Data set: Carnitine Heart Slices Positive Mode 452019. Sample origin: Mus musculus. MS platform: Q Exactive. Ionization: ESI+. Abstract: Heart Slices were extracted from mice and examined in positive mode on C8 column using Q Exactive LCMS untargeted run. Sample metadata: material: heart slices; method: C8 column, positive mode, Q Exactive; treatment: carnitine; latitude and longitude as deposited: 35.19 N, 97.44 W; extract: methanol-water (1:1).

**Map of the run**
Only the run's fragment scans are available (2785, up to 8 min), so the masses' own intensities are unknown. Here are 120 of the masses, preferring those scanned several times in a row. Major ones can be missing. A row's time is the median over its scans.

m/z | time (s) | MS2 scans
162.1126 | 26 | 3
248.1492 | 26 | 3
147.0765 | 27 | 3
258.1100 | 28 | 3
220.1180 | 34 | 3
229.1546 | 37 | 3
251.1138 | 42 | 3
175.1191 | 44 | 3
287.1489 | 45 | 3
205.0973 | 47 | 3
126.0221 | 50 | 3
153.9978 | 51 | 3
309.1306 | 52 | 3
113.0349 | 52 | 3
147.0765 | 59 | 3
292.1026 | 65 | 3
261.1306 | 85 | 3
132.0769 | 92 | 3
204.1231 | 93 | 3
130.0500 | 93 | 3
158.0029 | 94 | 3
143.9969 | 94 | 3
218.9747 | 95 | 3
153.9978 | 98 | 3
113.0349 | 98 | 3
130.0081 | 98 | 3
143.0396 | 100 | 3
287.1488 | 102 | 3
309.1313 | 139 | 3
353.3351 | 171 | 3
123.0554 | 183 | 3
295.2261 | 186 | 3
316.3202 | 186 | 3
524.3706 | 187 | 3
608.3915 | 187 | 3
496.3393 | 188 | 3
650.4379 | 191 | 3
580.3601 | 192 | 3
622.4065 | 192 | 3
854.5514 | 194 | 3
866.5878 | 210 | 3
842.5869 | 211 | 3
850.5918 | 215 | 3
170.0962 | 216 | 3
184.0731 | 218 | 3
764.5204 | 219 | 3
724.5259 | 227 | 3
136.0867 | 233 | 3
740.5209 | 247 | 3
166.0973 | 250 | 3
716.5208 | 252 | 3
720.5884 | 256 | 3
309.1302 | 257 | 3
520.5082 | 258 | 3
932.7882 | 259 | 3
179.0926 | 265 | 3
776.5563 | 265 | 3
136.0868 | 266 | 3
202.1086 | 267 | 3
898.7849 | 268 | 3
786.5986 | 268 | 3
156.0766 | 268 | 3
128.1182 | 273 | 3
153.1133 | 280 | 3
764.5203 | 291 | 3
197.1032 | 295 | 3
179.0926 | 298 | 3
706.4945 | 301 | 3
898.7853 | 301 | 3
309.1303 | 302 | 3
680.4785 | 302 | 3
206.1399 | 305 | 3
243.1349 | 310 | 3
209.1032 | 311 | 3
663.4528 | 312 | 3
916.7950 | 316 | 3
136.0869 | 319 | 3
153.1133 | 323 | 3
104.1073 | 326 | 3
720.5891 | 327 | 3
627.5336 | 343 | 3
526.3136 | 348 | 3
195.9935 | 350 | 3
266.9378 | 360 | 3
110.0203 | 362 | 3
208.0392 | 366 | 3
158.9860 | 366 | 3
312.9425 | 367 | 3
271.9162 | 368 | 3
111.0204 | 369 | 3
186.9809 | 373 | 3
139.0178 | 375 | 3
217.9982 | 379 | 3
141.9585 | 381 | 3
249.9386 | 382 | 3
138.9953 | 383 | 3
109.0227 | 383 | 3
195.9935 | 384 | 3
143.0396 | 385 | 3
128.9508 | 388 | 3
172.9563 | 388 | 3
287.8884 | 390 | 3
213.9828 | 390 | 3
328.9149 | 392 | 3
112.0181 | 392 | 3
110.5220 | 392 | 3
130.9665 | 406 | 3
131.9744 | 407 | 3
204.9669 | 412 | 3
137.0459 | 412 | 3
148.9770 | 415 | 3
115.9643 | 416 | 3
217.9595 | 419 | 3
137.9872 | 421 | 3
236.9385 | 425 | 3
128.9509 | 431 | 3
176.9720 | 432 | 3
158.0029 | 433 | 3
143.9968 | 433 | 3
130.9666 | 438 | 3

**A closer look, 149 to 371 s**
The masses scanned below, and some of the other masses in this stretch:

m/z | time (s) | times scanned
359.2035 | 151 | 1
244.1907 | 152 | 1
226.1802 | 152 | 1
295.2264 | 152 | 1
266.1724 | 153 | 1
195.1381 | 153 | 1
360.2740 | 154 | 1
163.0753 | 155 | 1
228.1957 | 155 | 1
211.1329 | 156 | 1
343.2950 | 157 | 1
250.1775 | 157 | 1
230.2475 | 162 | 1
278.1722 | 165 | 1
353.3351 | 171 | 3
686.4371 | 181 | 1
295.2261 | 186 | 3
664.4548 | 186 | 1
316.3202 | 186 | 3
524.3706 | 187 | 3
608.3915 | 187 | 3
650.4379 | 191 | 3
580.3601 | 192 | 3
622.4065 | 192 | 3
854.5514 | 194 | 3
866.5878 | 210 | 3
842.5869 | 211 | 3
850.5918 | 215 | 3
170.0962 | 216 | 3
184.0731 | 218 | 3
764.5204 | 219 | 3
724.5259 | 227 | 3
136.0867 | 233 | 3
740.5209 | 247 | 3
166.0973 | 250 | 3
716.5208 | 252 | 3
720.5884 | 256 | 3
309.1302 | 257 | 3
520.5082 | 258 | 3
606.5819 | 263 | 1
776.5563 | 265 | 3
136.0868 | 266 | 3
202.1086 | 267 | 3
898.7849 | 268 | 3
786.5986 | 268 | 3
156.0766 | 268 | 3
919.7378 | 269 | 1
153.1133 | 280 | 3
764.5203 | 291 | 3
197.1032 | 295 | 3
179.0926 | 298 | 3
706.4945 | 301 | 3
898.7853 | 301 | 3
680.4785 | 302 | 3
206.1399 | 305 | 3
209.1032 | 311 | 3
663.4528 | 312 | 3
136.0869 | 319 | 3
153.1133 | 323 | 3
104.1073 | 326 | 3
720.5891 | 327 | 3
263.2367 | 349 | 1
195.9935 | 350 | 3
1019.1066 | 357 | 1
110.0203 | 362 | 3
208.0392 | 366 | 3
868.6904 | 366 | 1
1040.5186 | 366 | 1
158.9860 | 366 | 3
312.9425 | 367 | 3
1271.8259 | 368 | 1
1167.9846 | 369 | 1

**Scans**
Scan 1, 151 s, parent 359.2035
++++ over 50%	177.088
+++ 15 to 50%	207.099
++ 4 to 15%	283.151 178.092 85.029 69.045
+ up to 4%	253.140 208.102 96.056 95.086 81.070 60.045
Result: Level 3: related to the [M+H]+ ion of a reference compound, COCN(CO)c1nc(N(COC)COC)nc(N(COC)COC)n1, with -H2O (-18.0106 Da). (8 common, 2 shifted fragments) That gives C14H27N6O5+. Treat the relationship as a lead only.
Peaks:
  253.140: C10H17N6O2+ (C4H10O3 lost)
  207.099: C7H15N2O5+ (C7H12N4 lost)
  95.086: C7H11+
  81.070: C6H9+

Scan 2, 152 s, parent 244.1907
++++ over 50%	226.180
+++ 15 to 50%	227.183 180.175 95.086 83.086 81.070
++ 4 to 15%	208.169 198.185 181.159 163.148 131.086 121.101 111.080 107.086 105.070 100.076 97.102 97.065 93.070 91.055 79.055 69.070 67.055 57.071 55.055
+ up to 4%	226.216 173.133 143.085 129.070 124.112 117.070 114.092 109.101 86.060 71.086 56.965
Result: Likely formula C13H25NO3 ([M+H]+, ion C13H26NO3+). Estimated probability 0.96. Class: Fatty Acyls.
Peaks:
  226.180: C13H24NO2+ (H2O lost)
  208.169: C13H22NO+ (2 H2O lost)
  198.185: C12H24NO+ (CH2O2 lost)
  181.159: C12H21O+ (CH5NO2 lost)
  180.175: C12H22N+ (CH2O2 + H2O lost)
  163.148: C12H19+
  131.086: C10H11+
  121.101: C9H13+
  111.080: C7H11O+ (C6H15NO2 lost)
  107.086: C8H11+
  105.070: C8H9+
  100.076: C5H10NO+ (C8H16O2 lost)
  97.102: C7H13+ (C6H13NO3 lost)
  97.065: C6H9O+ (C7H17NO2 lost)
  95.086: C7H11+ (C6H15NO3 lost)
  93.070: C7H9+
  91.055: C7H7+
  83.086: C6H11+ (C7H15NO3 lost)
  81.070: C6H9+ (C7H17NO3 lost)
  79.055: C6H7+
  69.070: C5H9+ (C8H17NO3 lost)
  67.055: C5H7+ (C8H19NO3 lost)
  57.071: C4H9+ (C9H17NO3 lost)
  55.055: C4H7+ (C9H19NO3 lost)
Possible structures for C13H25NO3 [M+H]+ (probability):
  13-amino-13-oxotridecanoic acid, NC(=O)CCCCCCCCCCCC(=O)O (in silico) 0.21
  not listed 0.79

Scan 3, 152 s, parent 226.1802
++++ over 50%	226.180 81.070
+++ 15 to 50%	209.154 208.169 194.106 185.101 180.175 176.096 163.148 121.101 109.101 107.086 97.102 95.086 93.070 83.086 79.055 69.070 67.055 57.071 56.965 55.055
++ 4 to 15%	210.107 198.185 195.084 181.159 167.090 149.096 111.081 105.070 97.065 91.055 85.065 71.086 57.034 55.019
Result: Appears at about the same time as scan 2, and together they fit one molecule, C13H25NO3, as [M+H]+ there and [M+H-H2O]+ here. The ion is then C13H24NO2+.
Peaks:
  226.180: C13H24NO2+ precursor
  181.159: C12H21O+ (CH3NO lost)
  180.175: C12H22N+ (CH2O2 lost)
  163.148: C12H19+ (CH5NO2 lost)
  121.101: C9H13+ (C4H11NO2 lost)
  111.081: C7H11O+ (C6H13NO lost)
  109.101: C8H13+ (C5H11NO2 lost)
  107.086: C8H11+ (C5H13NO2 lost)
  97.102: C7H13+ (C6H11NO2 lost)
  97.065: C6H9O+ (C7H15NO lost)
  95.086: C7H11+ (C6H13NO2 lost)
  93.070: C7H9+ (C6H15NO2 lost)
  85.065: C5H9O+ (C8H15NO lost)
  83.086: C6H11+ (C7H13NO2 lost)
  81.070: C6H9+ (C7H15NO2 lost)
  79.055: C6H7+ (C7H17NO2 lost)
  71.086: C5H11+ (C8H13NO2 lost)
  69.070: C5H9+ (C8H15NO2 lost)
  67.055: C5H7+ (C8H17NO2 lost)
  57.071: C4H9+ (C9H15NO2 lost)
  57.034: C3H5O+ (C10H19NO lost)
  55.055: C4H7+ (C9H17NO2 lost)
  55.019: C3H3O+ (C10H21NO lost)

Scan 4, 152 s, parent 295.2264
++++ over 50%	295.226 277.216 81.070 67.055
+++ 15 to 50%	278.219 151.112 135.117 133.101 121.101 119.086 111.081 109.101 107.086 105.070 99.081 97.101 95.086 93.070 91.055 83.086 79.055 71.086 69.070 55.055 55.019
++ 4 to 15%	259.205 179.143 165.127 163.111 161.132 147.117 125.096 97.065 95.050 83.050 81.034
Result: Composition C18H31O3+; not identified further. Estimated probability 1.00.
Peaks:
  295.226: C18H31O3+ precursor
  277.216: C18H29O2+ (H2O lost)
  259.205: C18H27O+ (2 H2O lost)
  179.143: C12H19O+ (C6H12O2 lost)
  165.127: C11H17O+ (C7H14O2 lost)
  163.111: C11H15O+ (C7H16O2 lost)
  161.132: C12H17+ (C6H14O3 lost)
  151.112: C10H15O+ (C8H16O2 lost)
  147.117: C11H15+ (C7H16O3 lost)
  135.117: C10H15+ (C8H16O3 lost)
  133.101: C10H13+ (C8H18O3 lost)
  125.096: C8H13O+ (C10H18O2 lost)
  121.101: C9H13+ (C9H18O3 lost)
  119.086: C9H11+ (C9H20O3 lost)
  111.081: C7H11O+ (C11H20O2 lost)
  109.101: C8H13+ (C10H18O3 lost)
  107.086: C8H11+ (C10H20O3 lost)
  105.070: C8H9+ (C10H22O3 lost)
  99.081: C6H11O+ (C12H20O2 lost)
  97.101: C7H13+ (C11H18O3 lost)
  97.065: C6H9O+ (C12H22O2 lost)
  95.086: C7H11+
  95.050: C6H7O+
  93.070: C7H9+
  91.055: C7H7+
  83.086: C6H11+
  83.050: C5H7O+
  81.070: C6H9+
  81.034: C5H5O+
  79.055: C6H7+
  71.086: C5H11+
  69.070: C5H9+
  67.055: C5H7+
  55.055: C4H7+
  55.019: C3H3O+

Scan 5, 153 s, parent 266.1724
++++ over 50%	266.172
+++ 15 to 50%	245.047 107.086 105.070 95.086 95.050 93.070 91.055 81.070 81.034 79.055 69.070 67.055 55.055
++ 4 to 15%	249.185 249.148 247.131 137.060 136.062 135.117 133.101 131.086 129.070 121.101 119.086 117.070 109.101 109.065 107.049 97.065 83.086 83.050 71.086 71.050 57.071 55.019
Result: Comes out with scan 2, and the two masses fit one molecule, C13H25NO3, as [M+H]+ there and [M+Na]+ here. The ion is then C13H25NNaO3+.
Peaks:
  266.172: C13H25NNaO3+ precursor
  249.148: C13H22NaO3+ (NH3 lost)
  137.060: C8H9O2+
  135.117: C10H15+
  133.101: C10H13+
  131.086: C10H11+
  129.070: C10H9+
  121.101: C9H13+
  119.086: C9H11+
  117.070: C9H9+
  109.101: C8H13+ (C5H12NNaO3 lost)
  109.065: C7H9O+
  107.086: C8H11+
  107.049: C7H7O+
  105.070: C8H9+
  97.065: C6H9O+ (C7H16NNaO2 lost)
  95.086: C7H11+ (C6H14NNaO3 lost)
  95.050: C6H7O+
  93.070: C7H9+
  91.055: C7H7+
  83.086: C6H11+ (C7H14NNaO3 lost)
  83.050: C5H7O+ (C8H18NNaO2 lost)
  81.070: C6H9+ (C7H16NNaO3 lost)
  81.034: C5H5O+
  79.055: C6H7+
  71.086: C5H11+ (C8H14NNaO3 lost)
  71.050: C4H7O+ (C9H18NNaO2 lost)
  69.070: C5H9+ (C8H16NNaO3 lost)
  67.055: C5H7+ (C8H18NNaO3 lost)
  57.071: C4H9+
  55.055: C4H7+
  55.019: C3H3O+

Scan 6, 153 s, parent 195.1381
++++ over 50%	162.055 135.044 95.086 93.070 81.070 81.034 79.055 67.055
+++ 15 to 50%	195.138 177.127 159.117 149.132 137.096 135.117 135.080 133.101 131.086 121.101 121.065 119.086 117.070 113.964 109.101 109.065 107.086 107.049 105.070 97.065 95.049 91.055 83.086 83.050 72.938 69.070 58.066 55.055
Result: Composition C12H19O2+; not identified further. Estimated probability 1.00.
Peaks:
  195.138: C12H19O2+ precursor
  177.127: C12H17O+ (H2O lost)
  159.117: C12H15+ (2 H2O lost)
  149.132: C11H17+ (CH2O2 lost)
  137.096: C9H13O+ (C3H6O lost)
  135.117: C10H15+ (C2H4O2 lost)
  135.080: C9H11O+ (C3H8O lost)
  133.101: C10H13+ (C2H6O2 lost)
  131.086: C10H11+
  121.101: C9H13+ (C3H6O2 lost)
  121.065: C8H9O+ (C4H10O lost)
  119.086: C9H11+ (C3H8O2 lost)
  117.070: C9H9+
  109.101: C8H13+ (C4H6O2 lost)
  109.065: C7H9O+ (C5H10O lost)
  107.086: C8H11+ (C4H8O2 lost)
  107.049: C7H7O+ (C5H12O lost)
  105.070: C8H9+ (C4H10O2 lost)
  97.065: C6H9O+ (C6H10O lost)
  95.086: C7H11+ (C5H8O2 lost)
  95.049: C6H7O+ (C6H12O lost)
  93.070: C7H9+ (C5H10O2 lost)
  91.055: C7H7+ (C5H12O2 lost)
  83.086: C6H11+ (C6H8O2 lost)
  83.050: C5H7O+ (C7H12O lost)
  81.070: C6H9+ (C6H10O2 lost)
  81.034: C5H5O+ (C7H14O lost)
  79.055: C6H7+ (C6H12O2 lost)
  69.070: C5H9+ (C7H10O2 lost)
  67.055: C5H7+ (C7H12O2 lost)
  55.055: C4H7+ (C8H12O2 lost)

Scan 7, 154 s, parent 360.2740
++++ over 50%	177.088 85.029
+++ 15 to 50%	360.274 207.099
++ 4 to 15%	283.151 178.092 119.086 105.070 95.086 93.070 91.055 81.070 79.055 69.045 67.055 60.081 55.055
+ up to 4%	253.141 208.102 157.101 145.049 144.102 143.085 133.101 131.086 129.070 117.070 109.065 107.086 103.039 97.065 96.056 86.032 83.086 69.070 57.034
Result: Lipid: CAR 12:0;O (C19H37NO5, [M+H]+).
Peaks:
  360.274: C19H38NO5+ precursor
  119.086: C9H11+
  105.070: C8H9+
  95.086: C7H11+
  93.070: C7H9+
  91.055: C7H7+
  85.029: C4H5O2+
  81.070: C6H9+
  79.055: C6H7+
  67.055: C5H7+
  60.081: C3H10N+
  55.055: C4H7+

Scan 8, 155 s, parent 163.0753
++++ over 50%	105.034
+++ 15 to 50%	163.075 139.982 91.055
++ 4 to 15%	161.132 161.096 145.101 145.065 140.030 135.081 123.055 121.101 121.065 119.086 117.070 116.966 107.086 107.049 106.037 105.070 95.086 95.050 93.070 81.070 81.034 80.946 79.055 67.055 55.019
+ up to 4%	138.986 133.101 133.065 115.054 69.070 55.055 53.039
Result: Composition C10H11O2+; not identified further. Estimated probability 1.00.
Peaks:
  163.075: C10H11O2+ precursor
  145.065: C10H9O+ (H2O lost)
  135.081: C9H11O+ (CO lost)
  121.065: C8H9O+ (C2H2O lost)
  119.086: C9H11+ (CO2 lost)
  117.070: C9H9+ (CH2O2 lost)
  107.086: C8H11+ (C2O2 lost)
  107.049: C7H7O+ (C3H4O lost)
  105.070: C8H9+ (C2H2O2 lost)
  105.034: C7H5O+ (C3H6O lost)
  95.050: C6H7O+ (C4H4O lost)
  93.070: C7H9+ (C3H2O2 lost)
  91.055: C7H7+ (C3H4O2 lost)
  81.070: C6H9+ (C4H2O2 lost)
  81.034: C5H5O+ (C5H6O lost)
  79.055: C6H7+ (C4H4O2 lost)
  67.055: C5H7+ (C5H4O2 lost)
  55.019: C3H3O+ (C7H8O lost)

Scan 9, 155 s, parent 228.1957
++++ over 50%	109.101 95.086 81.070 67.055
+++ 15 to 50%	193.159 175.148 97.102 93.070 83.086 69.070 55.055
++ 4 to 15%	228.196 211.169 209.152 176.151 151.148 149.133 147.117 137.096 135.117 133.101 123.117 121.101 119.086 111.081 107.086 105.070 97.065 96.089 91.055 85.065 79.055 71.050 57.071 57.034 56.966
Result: Composition C13H26NO2+; not identified further. Estimated probability 0.99.
Peaks:
  228.196: C13H26NO2+ precursor
  211.169: C13H23O2+ (NH3 lost)
  193.159: C13H21O+ (H2O + NH3 lost)
  175.148: C13H19+ (2 H2O + NH3 lost)
  151.148: C11H19+ (C2H7NO2 lost)
  149.133: C11H17+
  147.117: C11H15+
  135.117: C10H15+
  133.101: C10H13+
  123.117: C9H15+ (C4H11NO2 lost)
  121.101: C9H13+
  119.086: C9H11+
  111.081: C7H11O+ (C6H15NO lost)
  109.101: C8H13+ (C5H13NO2 lost)
  107.086: C8H11+
  105.070: C8H9+
  97.102: C7H13+ (C6H13NO2 lost)
  97.065: C6H9O+ (C7H17NO lost)
  95.086: C7H11+ (C6H15NO2 lost)
  93.070: C7H9+
  91.055: C7H7+
  85.065: C5H9O+ (C8H17NO lost)
  83.086: C6H11+ (C7H15NO2 lost)
  81.070: C6H9+ (C7H17NO2 lost)
  79.055: C6H7+
  71.050: C4H7O+ (C9H19NO lost)
  69.070: C5H9+ (C8H17NO2 lost)
  67.055: C5H7+ (C8H19NO2 lost)
  57.071: C4H9+ (C9H17NO2 lost)
  57.034: C3H5O+ (C10H21NO lost)
  55.055: C4H7+ (C9H19NO2 lost)

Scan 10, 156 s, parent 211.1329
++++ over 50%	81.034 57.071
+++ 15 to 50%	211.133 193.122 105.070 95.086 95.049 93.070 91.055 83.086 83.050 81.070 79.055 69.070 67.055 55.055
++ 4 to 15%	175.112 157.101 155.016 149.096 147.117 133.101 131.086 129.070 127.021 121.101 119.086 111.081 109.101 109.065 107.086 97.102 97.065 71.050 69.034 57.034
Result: Composition C12H19O3+; not identified further. Estimated probability 1.00.
Peaks:
  211.133: C12H19O3+ precursor
  193.122: C12H17O2+ (H2O lost)
  175.112: C12H15O+ (2 H2O lost)
  157.101: C12H13+ (3 H2O lost)
  149.096: C10H13O+ (C2H6O2 lost)
  147.117: C11H15+ (CH2O2 + H2O lost)
  133.101: C10H13+ (C2H6O3 lost)
  131.086: C10H11+
  129.070: C10H9+
  121.101: C9H13+ (C3H6O3 lost)
  119.086: C9H11+ (C3H8O3 lost)
  111.081: C7H11O+ (C5H8O2 lost)
  109.101: C8H13+ (C4H6O3 lost)
  109.065: C7H9O+ (C5H10O2 lost)
  107.086: C8H11+ (C4H8O3 lost)
  105.070: C8H9+ (C4H10O3 lost)
  97.102: C7H13+ (C5H6O3 lost)
  97.065: C6H9O+ (C6H10O2 lost)
  95.086: C7H11+ (C5H8O3 lost)
  95.049: C6H7O+ (C6H12O2 lost)
  93.070: C7H9+ (C5H10O3 lost)
  91.055: C7H7+ (C5H12O3 lost)
  83.086: C6H11+ (C6H8O3 lost)
  83.050: C5H7O+ (C7H12O2 lost)
  81.070: C6H9+ (C6H10O3 lost)
  81.034: C5H5O+ (C7H14O2 lost)
  79.055: C6H7+ (C6H12O3 lost)
  71.050: C4H7O+ (C8H12O2 lost)
  69.070: C5H9+ (C7H10O3 lost)
  69.034: C4H5O+ (C8H14O2 lost)
  67.055: C5H7+ (C7H12O3 lost)
  57.071: C4H9+ (C8H10O3 lost)
  57.034: C3H5O+ (C9H14O2 lost)
  55.055: C4H7+ (C8H12O3 lost)
Possible structures for C12H18O3 [M+H]+ (probability):
  2-furan-octanoic acid, O=C(O)CCCCCCCc1ccco1 0.26
  not listed 0.74

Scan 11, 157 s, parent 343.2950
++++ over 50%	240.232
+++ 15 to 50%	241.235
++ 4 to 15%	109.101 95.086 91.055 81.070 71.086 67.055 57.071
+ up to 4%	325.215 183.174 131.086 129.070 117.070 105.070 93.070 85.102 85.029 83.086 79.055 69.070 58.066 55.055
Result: Tentative: Lauramidopropyl betaine (C19H38N2O3, [M+H]+), CCCCCCCCCCCC(=O)NCCC[N+](C)(C)CC(=O)[O-], or a close isomer. Chain, branch and double-bond positions are not determined.
Peaks:
  240.232: C15H30NO+ (C4H9NO2 lost)
  183.174: C12H23O+ (C7H16N2O2 lost)
  109.101: C8H13+
  95.086: C7H11+
  85.102: C6H13+
  83.086: C6H11+
  81.070: C6H9+
  71.086: C5H11+
  67.055: C5H7+
  58.066: C3H8N+
  57.071: C4H9+

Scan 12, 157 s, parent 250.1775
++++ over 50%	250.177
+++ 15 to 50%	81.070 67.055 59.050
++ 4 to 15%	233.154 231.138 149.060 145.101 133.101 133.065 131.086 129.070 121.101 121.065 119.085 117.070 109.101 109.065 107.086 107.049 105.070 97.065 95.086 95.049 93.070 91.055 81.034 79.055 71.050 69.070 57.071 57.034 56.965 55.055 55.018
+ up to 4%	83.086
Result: Composition C13H25NNaO2+; not identified further. This ion alone may not settle the call. Estimated probability 0.97.
Peaks:
  250.177: C13H25NNaO2+ precursor
  145.101: C11H13+
  133.101: C10H13+
  131.086: C10H11+
  121.101: C9H13+
  121.065: C8H9O+
  119.085: C9H11+
  117.070: C9H9+
  109.101: C8H13+ (C5H12NNaO2 lost)
  109.065: C7H9O+
  107.086: C8H11+
  107.049: C7H7O+
  105.070: C8H9+
  97.065: C6H9O+ (C7H16NNaO lost)
  95.086: C7H11+ (C6H14NNaO2 lost)
  95.049: C6H7O+
  93.070: C7H9+
  91.055: C7H7+
  83.086: C6H11+ (C7H14NNaO2 lost)
  81.070: C6H9+ (C7H16NNaO2 lost)
  81.034: C5H5O+
  79.055: C6H7+
  71.050: C4H7O+ (C9H18NNaO lost)
  69.070: C5H9+ (C8H16NNaO2 lost)
  67.055: C5H7+ (C8H18NNaO2 lost)
  59.050: C3H7O+ (C10H18NNaO lost)
  57.071: C4H9+ (C9H16NNaO2 lost)
  57.034: C3H5O+ (C10H20NNaO lost)
  55.055: C4H7+ (C9H18NNaO2 lost)
  55.018: C3H3O+ (C10H22NNaO lost)

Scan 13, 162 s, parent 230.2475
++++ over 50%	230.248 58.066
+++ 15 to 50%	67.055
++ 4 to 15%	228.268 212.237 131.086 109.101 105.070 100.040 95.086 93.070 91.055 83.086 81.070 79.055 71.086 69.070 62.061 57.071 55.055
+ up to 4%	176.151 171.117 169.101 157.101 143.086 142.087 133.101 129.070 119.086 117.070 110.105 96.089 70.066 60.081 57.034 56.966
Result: Composition C14H32NO+; not identified further. Estimated probability 1.00.
Peaks:
  230.248: C14H32NO+ precursor
  109.101: C8H13+
  95.086: C7H11+
  83.086: C6H11+
  81.070: C6H9+
  71.086: C5H11+ (C9H21NO lost)
  69.070: C5H9+
  67.055: C5H7+
  57.071: C4H9+ (C10H23NO lost)
  55.055: C4H7+

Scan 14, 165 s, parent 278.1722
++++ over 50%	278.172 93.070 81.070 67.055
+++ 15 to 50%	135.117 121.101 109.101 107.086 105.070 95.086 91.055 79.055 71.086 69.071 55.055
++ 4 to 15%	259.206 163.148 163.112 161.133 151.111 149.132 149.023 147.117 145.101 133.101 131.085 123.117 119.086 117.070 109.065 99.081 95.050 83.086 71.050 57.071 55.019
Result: Composition C14H25NNaO3+; not identified further. This ion alone may not settle the call. Estimated probability 0.90.
Peaks:
  278.172: C14H25NNaO3+ precursor
  163.148: C12H19+ (C2H6NNaO3 lost)
  163.112: C11H15O+
  161.133: C12H17+
  151.111: C10H15O+ (C4H10NNaO2 lost)
  149.132: C11H17+ (C3H8NNaO3 lost)
  147.117: C11H15+
  145.101: C11H13+
  135.117: C10H15+ (C4H10NNaO3 lost)
  133.101: C10H13+
  131.085: C10H11+
  123.117: C9H15+ (C5H10NNaO3 lost)
  121.101: C9H13+ (C5H12NNaO3 lost)
  119.086: C9H11+
  117.070: C9H9+
  109.101: C8H13+ (C6H12NNaO3 lost)
  109.065: C7H9O+ (C7H16NNaO2 lost)
  107.086: C8H11+ (C6H14NNaO3 lost)
  105.070: C8H9+
  99.081: C6H11O+ (C8H14NNaO2 lost)
  95.086: C7H11+ (C7H14NNaO3 lost)
  95.050: C6H7O+ (C8H18NNaO2 lost)
  93.070: C7H9+ (C7H16NNaO3 lost)
  91.055: C7H7+
  83.086: C6H11+ (C8H14NNaO3 lost)
  81.070: C6H9+ (C8H16NNaO3 lost)
  79.055: C6H7+ (C8H18NNaO3 lost)
  71.086: C5H11+
  71.050: C4H7O+
  69.071: C5H9+
  67.055: C5H7+
  57.071: C4H9+
  55.055: C4H7+
  55.019: C3H3O+

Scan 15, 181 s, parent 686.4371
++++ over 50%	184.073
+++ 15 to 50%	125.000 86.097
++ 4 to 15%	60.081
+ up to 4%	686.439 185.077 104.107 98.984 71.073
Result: Composition C34H66NNaO9P+; not identified further. Estimated probability 0.94. Class: Glycerophospholipids. This ion alone may not settle the call.
Peaks:
  686.439: C34H66NNaO9P+ precursor
  86.097: C5H12N+
  60.081: C3H10N+

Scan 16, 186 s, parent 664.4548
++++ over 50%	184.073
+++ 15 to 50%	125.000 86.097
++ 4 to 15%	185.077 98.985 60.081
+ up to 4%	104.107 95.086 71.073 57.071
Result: Probably PC 26:1;O, C34H66NO9P, as [M+H]+. Estimated probability 0.78.
Peaks:
  184.073: C5H15NO4P+
  125.000: C2H6O4P+
  98.985: H4O4P+
  86.097: C5H12N+
  60.081: C3H10N+

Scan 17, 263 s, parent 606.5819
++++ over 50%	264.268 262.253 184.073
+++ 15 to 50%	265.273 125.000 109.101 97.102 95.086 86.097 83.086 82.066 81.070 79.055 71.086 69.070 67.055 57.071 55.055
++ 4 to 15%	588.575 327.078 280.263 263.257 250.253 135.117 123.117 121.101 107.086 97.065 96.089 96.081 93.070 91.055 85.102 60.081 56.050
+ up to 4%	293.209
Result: ceramide; Cer 39:2;O2; C39H75NO3; [M+H]+.
Peaks:
  588.575: C39H74NO2+ (H2O lost)
  280.263: C18H34NO+
  264.268: C18H34N+
  262.253: C18H32N+
  250.253: C17H32N+
  135.117: C10H15+
  123.117: C9H15+
  121.101: C9H13+
  109.101: C8H13+
  107.086: C8H11+
  97.102: C7H13+
  97.065: C6H9O+
  96.081: C6H10N+
  95.086: C7H11+
  93.070: C7H9+
  91.055: C7H7+
  85.102: C6H13+
  83.086: C6H11+
  82.066: C5H8N+
  81.070: C6H9+
  79.055: C6H7+
  71.086: C5H11+
  69.070: C5H9+
  67.055: C5H7+
  57.071: C4H9+
  56.050: C3H6N+
  55.055: C4H7+

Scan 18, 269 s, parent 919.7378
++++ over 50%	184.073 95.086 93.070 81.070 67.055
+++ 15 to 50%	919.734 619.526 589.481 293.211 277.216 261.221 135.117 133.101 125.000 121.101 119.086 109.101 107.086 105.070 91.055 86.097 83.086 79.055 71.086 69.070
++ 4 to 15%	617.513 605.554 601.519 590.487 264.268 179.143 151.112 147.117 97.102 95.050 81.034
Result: Low-mass fragments fit 147.117 C11H15+, 135.117 C10H15+, 133.101 C10H13+, 121.101 C9H13+, 119.086 C9H11+, 109.101 C8H13+, 107.086 C8H11+, 105.070 C8H9+, 97.102 C7H13+, 95.086 C7H11+, 95.050 C6H7O+, 93.070 C7H9+, 91.055 C7H7+, 86.097 C5H12N+, 83.086 C6H11+, 81.070 C6H9+, 81.034 C5H5O+, 79.055 C6H7+, 71.086 C5H11+, 69.070 C5H9+, 67.055 C5H7+. Often a marker: 91.055 (benzyl or tropylium); isomers are possible.

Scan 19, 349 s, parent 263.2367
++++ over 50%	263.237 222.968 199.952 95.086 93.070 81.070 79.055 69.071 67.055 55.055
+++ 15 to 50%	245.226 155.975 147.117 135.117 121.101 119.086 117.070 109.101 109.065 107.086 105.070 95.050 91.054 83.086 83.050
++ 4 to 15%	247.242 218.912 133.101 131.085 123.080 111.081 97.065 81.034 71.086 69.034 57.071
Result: Level 4: C18H31O+.
Peaks:
  263.237: C18H31O+ precursor
  147.117: C11H15+ (C7H16O lost)
  135.117: C10H15+ (C8H16O lost)
  133.101: C10H13+ (C8H18O lost)
  131.085: C10H11+
  123.080: C8H11O+ (C10H20 lost)
  121.101: C9H13+ (C9H18O lost)
  119.086: C9H11+ (C9H20O lost)
  117.070: C9H9+
  111.081: C7H11O+ (C11H20 lost)
  109.101: C8H13+ (C10H18O lost)
  109.065: C7H9O+ (C11H22 lost)
  107.086: C8H11+ (C10H20O lost)
  105.070: C8H9+ (C10H22O lost)
  97.065: C6H9O+ (C12H22 lost)
  95.086: C7H11+ (C11H20O lost)
  95.050: C6H7O+ (C12H24 lost)
  93.070: C7H9+ (C11H22O lost)
  91.054: C7H7+ (C11H24O lost)
  83.086: C6H11+ (C12H20O lost)
  83.050: C5H7O+ (C13H24 lost)
  81.070: C6H9+ (C12H22O lost)
  81.034: C5H5O+ (C13H26 lost)
  79.055: C6H7+ (C12H24O lost)
  71.086: C5H11+ (C13H20O lost)
  69.071: C5H9+ (C13H22O lost)
  69.034: C4H5O+ (C14H26 lost)
  67.055: C5H7+ (C13H24O lost)
  57.071: C4H9+
  55.055: C4H7+

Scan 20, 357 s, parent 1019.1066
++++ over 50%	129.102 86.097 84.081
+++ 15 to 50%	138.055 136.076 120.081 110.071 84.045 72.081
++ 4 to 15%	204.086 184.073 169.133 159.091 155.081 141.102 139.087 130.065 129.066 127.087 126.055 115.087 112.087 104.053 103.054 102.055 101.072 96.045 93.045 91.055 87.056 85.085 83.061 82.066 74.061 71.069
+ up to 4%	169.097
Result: Low-mass fragments fit 159.091 C10H11N2+, 130.065 C9H8N+, 120.081 C8H10N+, 115.087 C5H11N2O+, 112.087 C5H10N3+, 110.071 C5H8N3+, 103.054 C8H7+, 102.055 C4H8NO2+, 101.072 C4H9N2O+, 96.045 C5H6NO+, 93.045 C5H5N2+, 91.055 C7H7+, 87.056 C3H7N2O+, 86.097 C5H12N+, 84.081 C5H10N+, 84.045 C4H6NO+, 83.061 C4H7N2+, 82.066 C5H8N+, 74.061 C3H8NO+, 72.081 C4H10N+. Often a marker: 120.081 (phenylalanine immonium), 110.071 (histidine immonium), 84.081 (lysine or pipecolate immonium); isomers are possible.

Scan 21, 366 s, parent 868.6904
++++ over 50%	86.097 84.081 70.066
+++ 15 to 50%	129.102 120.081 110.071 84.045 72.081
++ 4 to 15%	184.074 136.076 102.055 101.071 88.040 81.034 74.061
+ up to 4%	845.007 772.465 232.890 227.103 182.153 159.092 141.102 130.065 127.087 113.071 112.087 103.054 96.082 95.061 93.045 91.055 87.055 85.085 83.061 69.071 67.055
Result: Low-mass fragments fit 120.081 C8H10N+, 110.071 C5H8N3+, 102.055 C4H8NO2+, 86.097 C5H12N+, 84.081 C5H10N+, 84.045 C4H6NO+, 74.061 C3H8NO+, 72.081 C4H10N+, 70.066 C4H8N+. Often a marker: 120.081 (phenylalanine immonium), 110.071 (histidine immonium), 84.081 (lysine or pipecolate immonium); isomers are possible.

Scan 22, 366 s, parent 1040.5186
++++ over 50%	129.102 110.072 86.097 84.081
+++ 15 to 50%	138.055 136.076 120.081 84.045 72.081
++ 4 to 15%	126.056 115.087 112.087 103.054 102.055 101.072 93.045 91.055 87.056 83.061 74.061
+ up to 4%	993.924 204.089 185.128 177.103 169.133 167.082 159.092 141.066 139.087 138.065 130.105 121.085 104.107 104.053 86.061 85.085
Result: Low-mass fragments fit 120.081 C8H10N+, 115.087 C5H11N2O+, 110.072 C5H8N3+, 102.055 C4H8NO2+, 101.072 C4H9N2O+, 93.045 C5H5N2+, 91.055 C7H7+, 87.056 C3H7N2O+, 86.097 C5H12N+, 84.081 C5H10N+, 84.045 C4H6NO+, 83.061 C4H7N2+, 74.061 C3H8NO+, 72.081 C4H10N+. Often a marker: 120.081 (phenylalanine immonium), 110.072 (histidine immonium), 86.097 (leucine or isoleucine immonium); isomers are possible.

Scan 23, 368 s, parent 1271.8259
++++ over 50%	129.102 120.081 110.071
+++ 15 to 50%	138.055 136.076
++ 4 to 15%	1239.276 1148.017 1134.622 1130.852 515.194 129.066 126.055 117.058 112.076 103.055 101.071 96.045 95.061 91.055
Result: Low-mass fragments fit 129.066 C5H9N2O2+, 120.081 C8H10N+, 112.076 C6H10NO+, 110.071 C5H8N3+, 103.055 C8H7+, 101.071 C4H9N2O+, 96.045 C5H6NO+, 95.061 C5H7N2+, 91.055 C7H7+. Often a marker: 120.081 (phenylalanine immonium), 110.071 (histidine immonium); isomers are possible.

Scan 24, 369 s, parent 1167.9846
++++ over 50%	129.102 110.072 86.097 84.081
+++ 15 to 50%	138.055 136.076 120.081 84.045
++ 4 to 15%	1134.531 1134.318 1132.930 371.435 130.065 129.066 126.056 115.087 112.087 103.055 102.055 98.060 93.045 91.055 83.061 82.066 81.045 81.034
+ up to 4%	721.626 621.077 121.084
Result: Low-mass fragments fit 130.065 C9H8N+, 129.066 C5H9N2O2+, 126.056 C6H8NO2+, 120.081 C8H10N+, 110.072 C5H8N3+, 103.055 C8H7+, 102.055 C4H8NO2+, 93.045 C5H5N2+, 91.055 C7H7+, 86.097 C5H12N+, 84.081 C5H10N+, 84.045 C4H6NO+, 83.061 C4H7N2+. Often a marker: 120.081 (phenylalanine immonium), 110.072 (histidine immonium), 86.097 (leucine or isoleucine immonium); isomers are possible.

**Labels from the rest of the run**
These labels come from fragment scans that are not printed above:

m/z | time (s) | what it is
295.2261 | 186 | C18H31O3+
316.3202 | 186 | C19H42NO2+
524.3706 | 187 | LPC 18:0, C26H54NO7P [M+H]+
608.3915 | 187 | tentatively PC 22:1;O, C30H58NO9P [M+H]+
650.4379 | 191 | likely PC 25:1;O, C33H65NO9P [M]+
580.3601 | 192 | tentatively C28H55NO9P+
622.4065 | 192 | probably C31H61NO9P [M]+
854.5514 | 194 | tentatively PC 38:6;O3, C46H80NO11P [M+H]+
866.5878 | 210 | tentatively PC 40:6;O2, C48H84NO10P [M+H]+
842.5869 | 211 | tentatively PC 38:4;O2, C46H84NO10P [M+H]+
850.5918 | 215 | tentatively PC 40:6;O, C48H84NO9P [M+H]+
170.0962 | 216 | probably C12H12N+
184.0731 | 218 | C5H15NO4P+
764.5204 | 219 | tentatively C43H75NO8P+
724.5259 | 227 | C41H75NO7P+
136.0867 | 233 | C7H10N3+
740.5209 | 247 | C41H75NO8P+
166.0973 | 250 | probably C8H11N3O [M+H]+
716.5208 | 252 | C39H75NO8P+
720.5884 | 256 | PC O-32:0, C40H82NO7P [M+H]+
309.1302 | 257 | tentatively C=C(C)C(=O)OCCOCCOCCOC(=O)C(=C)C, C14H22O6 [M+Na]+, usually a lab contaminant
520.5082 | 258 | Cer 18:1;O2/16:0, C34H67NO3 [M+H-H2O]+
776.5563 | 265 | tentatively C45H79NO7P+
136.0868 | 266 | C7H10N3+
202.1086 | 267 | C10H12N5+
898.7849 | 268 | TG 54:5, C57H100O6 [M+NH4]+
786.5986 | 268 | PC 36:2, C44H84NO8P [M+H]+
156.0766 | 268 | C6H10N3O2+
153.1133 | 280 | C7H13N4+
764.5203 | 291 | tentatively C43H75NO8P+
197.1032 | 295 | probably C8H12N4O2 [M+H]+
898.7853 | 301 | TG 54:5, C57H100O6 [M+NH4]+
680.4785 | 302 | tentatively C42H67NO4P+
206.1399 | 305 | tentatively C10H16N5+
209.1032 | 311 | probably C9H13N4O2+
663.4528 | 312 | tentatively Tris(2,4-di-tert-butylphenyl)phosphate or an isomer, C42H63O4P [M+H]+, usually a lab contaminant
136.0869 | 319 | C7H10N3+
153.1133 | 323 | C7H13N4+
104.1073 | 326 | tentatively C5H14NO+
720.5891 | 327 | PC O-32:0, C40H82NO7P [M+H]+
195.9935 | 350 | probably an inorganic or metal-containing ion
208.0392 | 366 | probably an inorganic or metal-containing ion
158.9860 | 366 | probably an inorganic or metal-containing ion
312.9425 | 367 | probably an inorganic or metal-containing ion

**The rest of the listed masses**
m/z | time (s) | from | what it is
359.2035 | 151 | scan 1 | C14H27N6O5+
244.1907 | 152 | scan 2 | probably C13H25NO3 [M+H]+
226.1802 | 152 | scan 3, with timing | probably [M+H-H2O]+ of the molecule that gives 244.1907 (C13H25NO3)
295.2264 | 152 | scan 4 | C18H31O3+
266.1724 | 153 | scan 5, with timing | probably [M+Na]+ of the molecule that gives 244.1907 (C13H25NO3)
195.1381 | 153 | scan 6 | C12H19O2+
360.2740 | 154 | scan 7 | CAR 12:0;O, C19H37NO5 [M+H]+
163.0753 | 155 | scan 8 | C10H11O2+
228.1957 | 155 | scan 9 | C13H26NO2+
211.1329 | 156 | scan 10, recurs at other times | C12H19O3+ (perhaps background, or a peak's tail)
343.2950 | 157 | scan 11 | tentatively Lauramidopropyl betaine or an isomer, C19H38N2O3 [M+H]+, usually a lab contaminant
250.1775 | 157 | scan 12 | probably C13H25NNaO2+
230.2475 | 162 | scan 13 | C14H32NO+
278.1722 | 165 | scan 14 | probably C14H25NNaO3+
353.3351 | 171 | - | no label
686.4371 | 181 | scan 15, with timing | probably [M+Na]+ of the molecule that gives 664.4548 (likely PC 26:1;O)
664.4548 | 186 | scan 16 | likely PC 26:1;O, C34H66NO9P [M+H]+
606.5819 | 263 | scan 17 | Cer 39:2;O2, C39H75NO3 [M+H]+
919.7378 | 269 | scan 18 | no label
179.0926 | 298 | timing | probably [M+H-H2O]+ of the molecule that gives 197.1032 (C8H12N4O2)
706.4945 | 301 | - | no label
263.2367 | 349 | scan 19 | C18H31O+
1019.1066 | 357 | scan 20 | no label
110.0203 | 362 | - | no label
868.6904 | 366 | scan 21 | no label
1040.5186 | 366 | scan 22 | no label
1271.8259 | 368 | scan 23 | no label
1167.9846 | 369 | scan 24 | no label

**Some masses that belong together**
- At 152 s, 3 masses probably come from one molecule, C13H25NO3: 244.1907 [M+H]+, 266.1724 [M+Na]+ and 226.1802 [M+H-H2O]+.
- At 186 s, 2 masses probably come from one molecule, likely PC 26:1;O (C34H66NO9P): 664.4548 [M+H]+ and 686.4371 [M+Na]+.
- At 295 s, 2 masses probably come from one molecule, C8H12N4O2: 197.1032 [M+H]+ and 179.0926 [M+H-H2O]+.